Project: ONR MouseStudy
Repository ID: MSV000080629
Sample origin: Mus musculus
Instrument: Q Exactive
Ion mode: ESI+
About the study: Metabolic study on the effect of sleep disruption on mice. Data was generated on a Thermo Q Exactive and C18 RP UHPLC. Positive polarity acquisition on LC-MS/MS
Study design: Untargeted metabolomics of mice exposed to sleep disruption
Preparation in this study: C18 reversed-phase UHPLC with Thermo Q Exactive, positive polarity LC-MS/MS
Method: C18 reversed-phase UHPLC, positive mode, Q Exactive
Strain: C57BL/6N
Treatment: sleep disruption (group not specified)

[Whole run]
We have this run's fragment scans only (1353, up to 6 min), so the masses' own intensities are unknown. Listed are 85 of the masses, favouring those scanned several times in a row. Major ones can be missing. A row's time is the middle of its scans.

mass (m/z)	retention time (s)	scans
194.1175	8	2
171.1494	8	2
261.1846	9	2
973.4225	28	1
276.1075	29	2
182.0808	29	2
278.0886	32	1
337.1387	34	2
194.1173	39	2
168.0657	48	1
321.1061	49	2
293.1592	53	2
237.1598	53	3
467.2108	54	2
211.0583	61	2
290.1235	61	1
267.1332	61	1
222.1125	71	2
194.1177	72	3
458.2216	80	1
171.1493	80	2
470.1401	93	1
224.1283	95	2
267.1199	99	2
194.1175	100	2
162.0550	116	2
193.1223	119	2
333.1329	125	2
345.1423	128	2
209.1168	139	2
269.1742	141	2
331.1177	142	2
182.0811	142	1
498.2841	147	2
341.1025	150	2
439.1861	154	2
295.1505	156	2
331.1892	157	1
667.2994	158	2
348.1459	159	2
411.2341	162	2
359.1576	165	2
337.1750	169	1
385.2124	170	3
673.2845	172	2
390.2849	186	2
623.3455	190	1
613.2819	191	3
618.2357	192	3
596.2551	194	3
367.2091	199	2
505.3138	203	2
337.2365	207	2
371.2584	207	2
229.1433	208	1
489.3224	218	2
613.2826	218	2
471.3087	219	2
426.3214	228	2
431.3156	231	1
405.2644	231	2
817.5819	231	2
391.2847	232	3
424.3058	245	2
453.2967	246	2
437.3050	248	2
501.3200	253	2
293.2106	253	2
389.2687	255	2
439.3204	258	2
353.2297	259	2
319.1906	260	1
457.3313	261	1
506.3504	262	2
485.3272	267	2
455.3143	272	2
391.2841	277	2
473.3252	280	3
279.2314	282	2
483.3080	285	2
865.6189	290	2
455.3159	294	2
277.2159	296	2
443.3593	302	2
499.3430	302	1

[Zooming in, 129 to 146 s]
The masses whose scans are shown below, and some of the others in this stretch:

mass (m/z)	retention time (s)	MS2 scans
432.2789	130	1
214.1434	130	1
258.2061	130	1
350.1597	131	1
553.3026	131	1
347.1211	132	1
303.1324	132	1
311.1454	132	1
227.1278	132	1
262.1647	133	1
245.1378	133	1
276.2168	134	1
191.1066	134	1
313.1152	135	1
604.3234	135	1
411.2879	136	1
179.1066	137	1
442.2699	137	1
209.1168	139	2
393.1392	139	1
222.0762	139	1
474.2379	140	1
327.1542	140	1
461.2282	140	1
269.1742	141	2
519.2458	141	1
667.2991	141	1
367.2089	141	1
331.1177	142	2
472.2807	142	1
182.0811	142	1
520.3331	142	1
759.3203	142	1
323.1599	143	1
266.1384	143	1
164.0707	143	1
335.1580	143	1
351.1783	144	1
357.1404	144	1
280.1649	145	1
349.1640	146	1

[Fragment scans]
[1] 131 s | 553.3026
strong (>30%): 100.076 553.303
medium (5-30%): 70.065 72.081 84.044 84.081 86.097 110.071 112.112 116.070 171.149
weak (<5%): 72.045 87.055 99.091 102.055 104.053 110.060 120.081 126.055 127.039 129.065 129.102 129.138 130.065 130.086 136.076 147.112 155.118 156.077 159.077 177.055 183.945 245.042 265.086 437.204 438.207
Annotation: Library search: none. No formula scored well. Low-mass fragments fit 116.070 C5H10NO2+, 112.112 C7H14N+, 86.097 C5H12N+, 84.081 C5H10N+, 84.044 C4H6NO+, 72.081 C4H10N+, 70.065 C4H8N+.

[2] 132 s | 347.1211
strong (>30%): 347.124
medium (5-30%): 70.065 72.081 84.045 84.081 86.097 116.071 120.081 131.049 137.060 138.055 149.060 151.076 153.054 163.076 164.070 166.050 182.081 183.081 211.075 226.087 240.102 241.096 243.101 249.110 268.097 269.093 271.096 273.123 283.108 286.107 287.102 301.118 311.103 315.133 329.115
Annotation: Best ion formula, uncertain: C17H19N2O6+.
Peaks:
  347.124 C17H19N2O6+ precursor
  329.115 C17H17N2O5+ loss of H2O
  311.103 C17H15N2O4+ loss of 2 H2O
  301.118 C16H17N2O4+ loss of CH2O2
  287.102 C15H15N2O4+ loss of C2H4O2
  286.107 C16H16NO4+ loss of CH3NO2
  283.108 C16H15N2O3+ loss of CH2O2 + H2O
  273.123 C15H17N2O3+ loss of C2H2O3
  271.096 C16H15O4+ loss of CH4N2O2
  269.093 C15H13N2O3+ loss of C2H6O3
  268.097 C16H14NO3+ loss of CH5NO3
  243.101 C15H15O3+
  241.096 C14H13N2O2+
  240.102 C15H14NO2+
  226.087 C14H12NO2+
  211.075 C14H11O2+
  183.081 C13H11O+
  182.081 C9H12NO3+
  166.050 C8H8NO3+
  164.070 C9H10NO2+
  163.076 C10H11O2+
  153.054 C8H9O3+
  151.076 C9H11O2+
  149.060 C9H9O2+
  138.055 C7H8NO2+
  137.060 C8H9O2+
  131.049 C9H7O+
  120.081 C8H10N+
  116.071 C5H10NO2+
  86.097 C5H12N+
  84.081 C5H10N+
  84.045 C4H6NO+
  72.081 C4H10N+
  70.065 C4H8N+

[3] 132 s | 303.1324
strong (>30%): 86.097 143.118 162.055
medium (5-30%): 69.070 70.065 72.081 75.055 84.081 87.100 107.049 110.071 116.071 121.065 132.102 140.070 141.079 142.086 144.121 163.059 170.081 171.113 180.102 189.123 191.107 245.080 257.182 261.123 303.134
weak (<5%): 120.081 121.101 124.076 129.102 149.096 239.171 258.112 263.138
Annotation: Ion C16H19N2O4+, likely [M+H]+ of C16H18N2O4; structure open.
Peaks:
  303.134 C16H19N2O4+ precursor
  261.123 C14H17N2O3+ loss of C2H2O
  258.112 C15H16NO3+ loss of CH3NO
  245.080 C14H13O4+ loss of C2H6N2
  191.107 C12H15O2+
  180.102 C10H14NO2+
  171.113 C8H15N2O2+
  170.081 C8H12NO3+
  162.055 C9H8NO2+
  149.096 C10H13O+
  142.086 C7H12NO2+
  140.070 C7H10NO2+
  132.102 C6H14NO2+
  129.102 C6H13N2O+
  124.076 C7H10NO+
  121.065 C8H9O+
  120.081 C8H10N+
  116.071 C5H10NO2+
  107.049 C7H7O+
  86.097 C5H12N+
  84.081 C5H10N+
  75.055 C2H7N2O+
  72.081 C4H10N+
  70.065 C4H8N+
  69.070 C5H9+

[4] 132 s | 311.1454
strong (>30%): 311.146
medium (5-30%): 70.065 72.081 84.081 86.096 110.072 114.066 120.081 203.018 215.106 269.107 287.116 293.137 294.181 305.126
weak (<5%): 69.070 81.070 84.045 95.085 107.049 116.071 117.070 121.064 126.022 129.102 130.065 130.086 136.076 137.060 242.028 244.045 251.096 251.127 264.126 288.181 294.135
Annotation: Best ion formula, uncertain: C12H19N6O4+. This spectrum alone may not be enough to confirm it.
Peaks:
  311.146 C12H19N6O4+ precursor
  293.137 C12H17N6O3+ loss of H2O
  137.060 C8H9O2+
  136.076 C8H10NO+
  130.086 C6H12NO2+
  130.065 C9H8N+
  129.102 C6H13N2O+
  121.064 C8H9O+
  120.081 C8H10N+
  114.066 C4H8N3O+
  110.072 C5H8N3+
  107.049 C7H7O+
  95.085 C7H11+
  86.096 C5H12N+
  84.081 C5H10N+
  84.045 C4H6NO+
  81.070 C6H9+
  72.081 C4H10N+
  70.065 C4H8N+
  69.070 C5H9+

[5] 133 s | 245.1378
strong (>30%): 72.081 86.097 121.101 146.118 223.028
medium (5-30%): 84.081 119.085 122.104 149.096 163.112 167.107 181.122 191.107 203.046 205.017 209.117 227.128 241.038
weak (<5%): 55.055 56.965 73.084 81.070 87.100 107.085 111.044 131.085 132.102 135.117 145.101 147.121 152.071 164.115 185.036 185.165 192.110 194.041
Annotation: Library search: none. No formula scored well. Losses from the precursor: H2O to 227.128, 3 H2O to 191.107, CH2O2 + H2O to 181.122. Low-mass fragments fit 86.097 C5H12N+, 84.081 C5H10N+, 72.081 C4H10N+.

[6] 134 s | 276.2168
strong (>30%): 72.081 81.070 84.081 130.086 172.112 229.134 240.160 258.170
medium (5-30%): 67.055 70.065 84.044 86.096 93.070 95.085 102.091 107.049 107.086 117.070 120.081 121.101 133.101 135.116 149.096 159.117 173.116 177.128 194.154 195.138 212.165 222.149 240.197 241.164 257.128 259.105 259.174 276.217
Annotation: Ion C14H30NO4+, likely [M+H]+ of C14H29NO4; structure open. A better scan would help confirm this.
Peaks:
  276.217 C14H30NO4+ precursor
  240.197 C14H26NO2+ loss of 2 H2O
  212.165 C12H22NO2+
  195.138 C12H19O2+
  194.154 C12H20NO+
  177.128 C12H17O+
  159.117 C12H15+
  149.096 C10H13O+
  135.116 C10H15+
  130.086 C6H12NO2+
  120.081 C8H10N+
  117.070 C9H9+
  107.086 C8H11+
  107.049 C7H7O+
  102.091 C5H12NO+
  95.085 C7H11+
  93.070 C7H9+
  86.096 C5H12N+
  84.081 C5H10N+
  84.044 C4H6NO+
  81.070 C6H9+
  72.081 C4H10N+
  70.065 C4H8N+
  67.055 C5H7+

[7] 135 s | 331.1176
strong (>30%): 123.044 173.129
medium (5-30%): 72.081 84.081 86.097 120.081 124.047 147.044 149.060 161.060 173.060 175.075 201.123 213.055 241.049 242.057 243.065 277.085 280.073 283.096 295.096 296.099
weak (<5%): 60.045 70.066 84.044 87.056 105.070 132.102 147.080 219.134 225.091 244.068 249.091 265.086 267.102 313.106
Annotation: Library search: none. Ranked ion formulas (unconfirmed): C10H25N2O6P2+, score 0.15. Losses from the precursor: 2 H2O to 295.096. Low-mass fragments fit 120.081 C8H10N+, 86.097 C5H12N+, 84.081 C5H10N+, 72.081 C4H10N+.

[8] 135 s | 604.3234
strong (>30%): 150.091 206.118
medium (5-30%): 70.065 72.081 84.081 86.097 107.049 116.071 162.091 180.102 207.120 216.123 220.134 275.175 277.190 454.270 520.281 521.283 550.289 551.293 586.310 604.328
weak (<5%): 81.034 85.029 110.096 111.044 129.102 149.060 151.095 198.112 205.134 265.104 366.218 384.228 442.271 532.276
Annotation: Best ion formula, uncertain: C31H46N3O9+.
Chance of each structure for C31H45N3O9 [M+H]+:
  O=C(CCc1ccc(O)cc1)NCCCN(CCCCNCC(=O)C(O)C(O)C(O)CO)C(=O)CCc1ccc(O)cc1 (in silico) (14%)
  other (86%)
Peaks:
  604.328 C31H46N3O9+ precursor
  586.310 C31H44N3O8+ loss of H2O
  550.289 C31H40N3O6+ loss of 3 H2O
  520.281 C30H38N3O5+
  454.270 C26H36N3O4+
  277.190 C16H25N2O2+
  275.175 C16H23N2O2+
  220.134 C13H18NO2+
  216.123 C10H18NO4+
  206.118 C12H16NO2+
  205.134 C12H17N2O+
  198.112 C10H16NO3+
  180.102 C10H14NO2+
  162.091 C10H12NO+
  150.091 C9H12NO+
  116.071 C5H10NO2+
  111.044 C6H7O2+
  107.049 C7H7O+
  86.097 C5H12N+
  84.081 C5H10N+
  81.034 C5H5O+
  72.081 C4H10N+
  70.065 C4H8N+

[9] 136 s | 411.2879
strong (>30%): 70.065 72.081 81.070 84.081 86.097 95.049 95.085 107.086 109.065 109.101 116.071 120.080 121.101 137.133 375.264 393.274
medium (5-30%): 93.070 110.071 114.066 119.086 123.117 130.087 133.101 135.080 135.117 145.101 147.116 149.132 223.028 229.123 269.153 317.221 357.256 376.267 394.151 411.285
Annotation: Best ion formula, uncertain: C22H39N2O5+.
Peaks:
  411.285 C22H39N2O5+ precursor
  393.274 C22H37N2O4+ loss of H2O
  375.264 C22H35N2O3+ loss of 2 H2O
  357.256 C22H33N2O2+ loss of 3 H2O
  317.221 C19H29N2O2+
  149.132 C11H17+
  147.116 C11H15+
  145.101 C11H13+
  137.133 C10H17+
  135.117 C10H15+
  135.080 C9H11O+
  130.087 C6H12NO2+
  123.117 C9H15+
  120.080 C8H10N+
  119.086 C9H11+
  116.071 C5H10NO2+
  109.101 C8H13+
  109.065 C7H9O+
  107.086 C8H11+
  95.085 C7H11+
  95.049 C6H7O+
  93.070 C7H9+
  86.097 C5H12N+
  84.081 C5H10N+
  81.070 C6H9+
  72.081 C4H10N+
  70.065 C4H8N+

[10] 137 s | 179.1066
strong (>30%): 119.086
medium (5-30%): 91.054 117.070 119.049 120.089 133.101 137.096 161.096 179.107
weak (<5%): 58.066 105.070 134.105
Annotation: Ion C11H15O2+, likely [M+H]+ of C11H14O2; structure open.
Peaks:
  179.107 C11H15O2+ precursor
  161.096 C11H13O+ loss of H2O
  137.096 C9H13O+ loss of C2H2O
  119.086 C9H11+ loss of C2H4O2
  119.049 C8H7O+ loss of C3H8O
  117.070 C9H9+ loss of C2H6O2
  105.070 C8H9+ loss of C3H6O2
  91.054 C7H7+ loss of C4H8O2

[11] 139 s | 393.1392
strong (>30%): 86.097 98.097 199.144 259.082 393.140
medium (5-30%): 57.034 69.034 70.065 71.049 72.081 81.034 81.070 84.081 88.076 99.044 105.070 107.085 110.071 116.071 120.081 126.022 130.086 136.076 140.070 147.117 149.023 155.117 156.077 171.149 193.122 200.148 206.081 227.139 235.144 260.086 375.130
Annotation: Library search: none. Ranked ion formulas (unconfirmed): C17H21N4O7+, score 0.34. Losses from the precursor: C12H20O10 to 69.034. Low-mass fragments fit 147.117 C11H15+, 120.081 C8H10N+, 116.071 C5H10NO2+, 107.085 C8H11+, 105.070 C8H9+, 98.097 C6H12N+, 88.076 C4H10NO+, 86.097 C5H12N+, 84.081 C5H10N+, 81.070 C6H9+, 81.034 C5H5O+, 72.081 C4H10N+, 70.065 C4H8N+, 69.034 C4H5O+, 57.034 C3H5O+.

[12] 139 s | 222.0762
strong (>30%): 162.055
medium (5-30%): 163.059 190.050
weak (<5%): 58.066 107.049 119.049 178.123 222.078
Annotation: Ion C11H12NO4+, likely [M+H]+ of C11H11NO4; structure open.
Chance of each structure for C11H11NO4 [M+H]+:
  Methyl 5-hydroxyoxindole-3-acetate, COC(=O)CC1C(=O)Nc2ccc(O)cc21 (12%)
  other (88%)
Peaks:
  222.078 C11H12NO4+ precursor
  190.050 C10H8NO3+ loss of CH4O
  162.055 C9H8NO2+ loss of C2H4O2
  119.049 C8H7O+

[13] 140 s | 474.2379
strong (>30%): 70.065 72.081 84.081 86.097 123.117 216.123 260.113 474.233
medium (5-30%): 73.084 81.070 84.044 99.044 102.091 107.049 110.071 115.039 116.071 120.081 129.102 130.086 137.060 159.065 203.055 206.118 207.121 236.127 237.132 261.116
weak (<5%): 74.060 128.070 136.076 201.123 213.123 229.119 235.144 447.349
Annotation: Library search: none. No formula scored well. Low-mass fragments fit 123.117 C9H15+, 120.081 C8H10N+, 116.071 C5H10NO2+, 115.039 C5H7O3+, 86.097 C5H12N+, 84.081 C5H10N+, 84.044 C4H6NO+, 81.070 C6H9+, 72.081 C4H10N+, 70.065 C4H8N+.

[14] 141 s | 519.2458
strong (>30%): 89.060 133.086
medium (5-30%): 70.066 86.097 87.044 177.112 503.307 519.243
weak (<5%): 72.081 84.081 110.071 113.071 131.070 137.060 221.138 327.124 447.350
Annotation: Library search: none. No formula scored well. Low-mass fragments fit 89.060 C4H9O2+, 87.044 C4H7O2+, 86.097 C5H12N+, 70.066 C4H8N+.

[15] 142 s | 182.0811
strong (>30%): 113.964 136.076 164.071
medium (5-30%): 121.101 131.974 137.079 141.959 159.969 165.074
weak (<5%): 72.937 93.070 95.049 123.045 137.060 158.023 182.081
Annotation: Ion C9H12NO3+, likely [M+H]+ of C9H11NO3; structure open.
Peaks:
  182.081 C9H12NO3+ precursor
  164.071 C9H10NO2+ loss of H2O
  136.076 C8H10NO+ loss of CH2O2

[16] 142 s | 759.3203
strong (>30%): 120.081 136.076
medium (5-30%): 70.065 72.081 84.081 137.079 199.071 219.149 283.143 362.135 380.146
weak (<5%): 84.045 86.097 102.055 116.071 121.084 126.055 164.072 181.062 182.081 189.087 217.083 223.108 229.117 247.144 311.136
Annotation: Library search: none. No formula scored well. Low-mass fragments fit 120.081 C8H10N+, 84.081 C5H10N+, 72.081 C4H10N+, 70.065 C4H8N+.

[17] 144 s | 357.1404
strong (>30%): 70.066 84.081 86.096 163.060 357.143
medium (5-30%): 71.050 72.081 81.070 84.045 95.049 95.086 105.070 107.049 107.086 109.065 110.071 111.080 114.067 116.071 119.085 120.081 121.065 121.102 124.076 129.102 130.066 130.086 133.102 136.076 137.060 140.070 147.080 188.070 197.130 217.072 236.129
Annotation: Best ion formula, uncertain: C17H22N2NaO5+. Another ion of the same compound would help confirm this.
Peaks:
  357.143 C17H22N2NaO5+ precursor
  236.129 C13H18NO3+
  217.072 C10H12NNaO3+•
  188.070 C11H10NO2+
  163.060 C6H11O5+
  147.080 C10H11O+
  140.070 C7H10NO2+
  137.060 C8H9O2+
  136.076 C8H10NO+
  130.086 C6H12NO2+
  130.066 C9H8N+
  129.102 C6H13N2O+
  124.076 C7H10NO+
  121.065 C8H9O+
  120.081 C8H10N+
  119.085 C9H11+
  116.071 C5H10NO2+
  111.080 C7H11O+
  109.065 C7H9O+
  107.086 C8H11+
  107.049 C7H7O+
  105.070 C8H9+
  95.086 C7H11+
  95.049 C6H7O+
  86.096 C5H12N+
  84.081 C5H10N+
  84.045 C4H6NO+
  81.070 C6H9+
  72.081 C4H10N+
  71.050 C4H7O+
  70.066 C4H8N+

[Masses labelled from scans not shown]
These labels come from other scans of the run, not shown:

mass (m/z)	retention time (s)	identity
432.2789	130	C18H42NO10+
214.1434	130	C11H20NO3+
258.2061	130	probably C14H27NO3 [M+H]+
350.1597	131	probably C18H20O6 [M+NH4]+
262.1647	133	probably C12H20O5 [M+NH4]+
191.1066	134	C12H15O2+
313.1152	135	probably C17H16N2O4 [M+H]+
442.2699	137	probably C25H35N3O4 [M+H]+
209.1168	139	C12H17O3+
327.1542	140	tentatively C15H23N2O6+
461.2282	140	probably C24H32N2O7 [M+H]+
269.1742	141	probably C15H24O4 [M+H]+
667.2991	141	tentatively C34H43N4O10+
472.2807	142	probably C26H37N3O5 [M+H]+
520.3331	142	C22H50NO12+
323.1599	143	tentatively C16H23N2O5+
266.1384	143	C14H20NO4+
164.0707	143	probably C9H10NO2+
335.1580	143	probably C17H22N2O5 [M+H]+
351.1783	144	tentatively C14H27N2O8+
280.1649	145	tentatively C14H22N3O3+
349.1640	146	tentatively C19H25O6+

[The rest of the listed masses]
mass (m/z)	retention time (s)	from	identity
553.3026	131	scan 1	unknown
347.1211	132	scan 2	tentatively C17H19N2O6+
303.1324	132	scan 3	probably C16H18N2O4 [M+H]+
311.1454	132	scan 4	tentatively C12H19N6O4+
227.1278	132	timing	probably [M+H-H2O]+ of the molecule that gives 262.1647 (C12H20O5)
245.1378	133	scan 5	unknown
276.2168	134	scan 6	probably C14H29NO4 [M+H]+
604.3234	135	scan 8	tentatively C31H46N3O9+
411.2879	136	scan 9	tentatively C22H39N2O5+
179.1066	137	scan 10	probably C11H14O2 [M+H]+
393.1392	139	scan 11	unknown
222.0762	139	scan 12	probably C11H11NO4 [M+H]+
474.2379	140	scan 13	unknown
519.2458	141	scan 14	unknown
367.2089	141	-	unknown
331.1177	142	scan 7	unknown
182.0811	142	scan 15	probably C9H11NO3 [M+H]+
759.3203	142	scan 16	unknown
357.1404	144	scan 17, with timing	probably [M+Na]+ of the molecule that gives 335.1580 (C17H22N2O5)

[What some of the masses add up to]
- At 133 s, 2 masses probably come from one molecule, C12H20O5: 262.1647 [M+NH4]+ and 227.1278 [M+H-H2O]+.
- At 143 s, 2 masses probably come from one molecule, C17H22N2O5: 335.1580 [M+H]+ and 357.1404 [M+Na]+.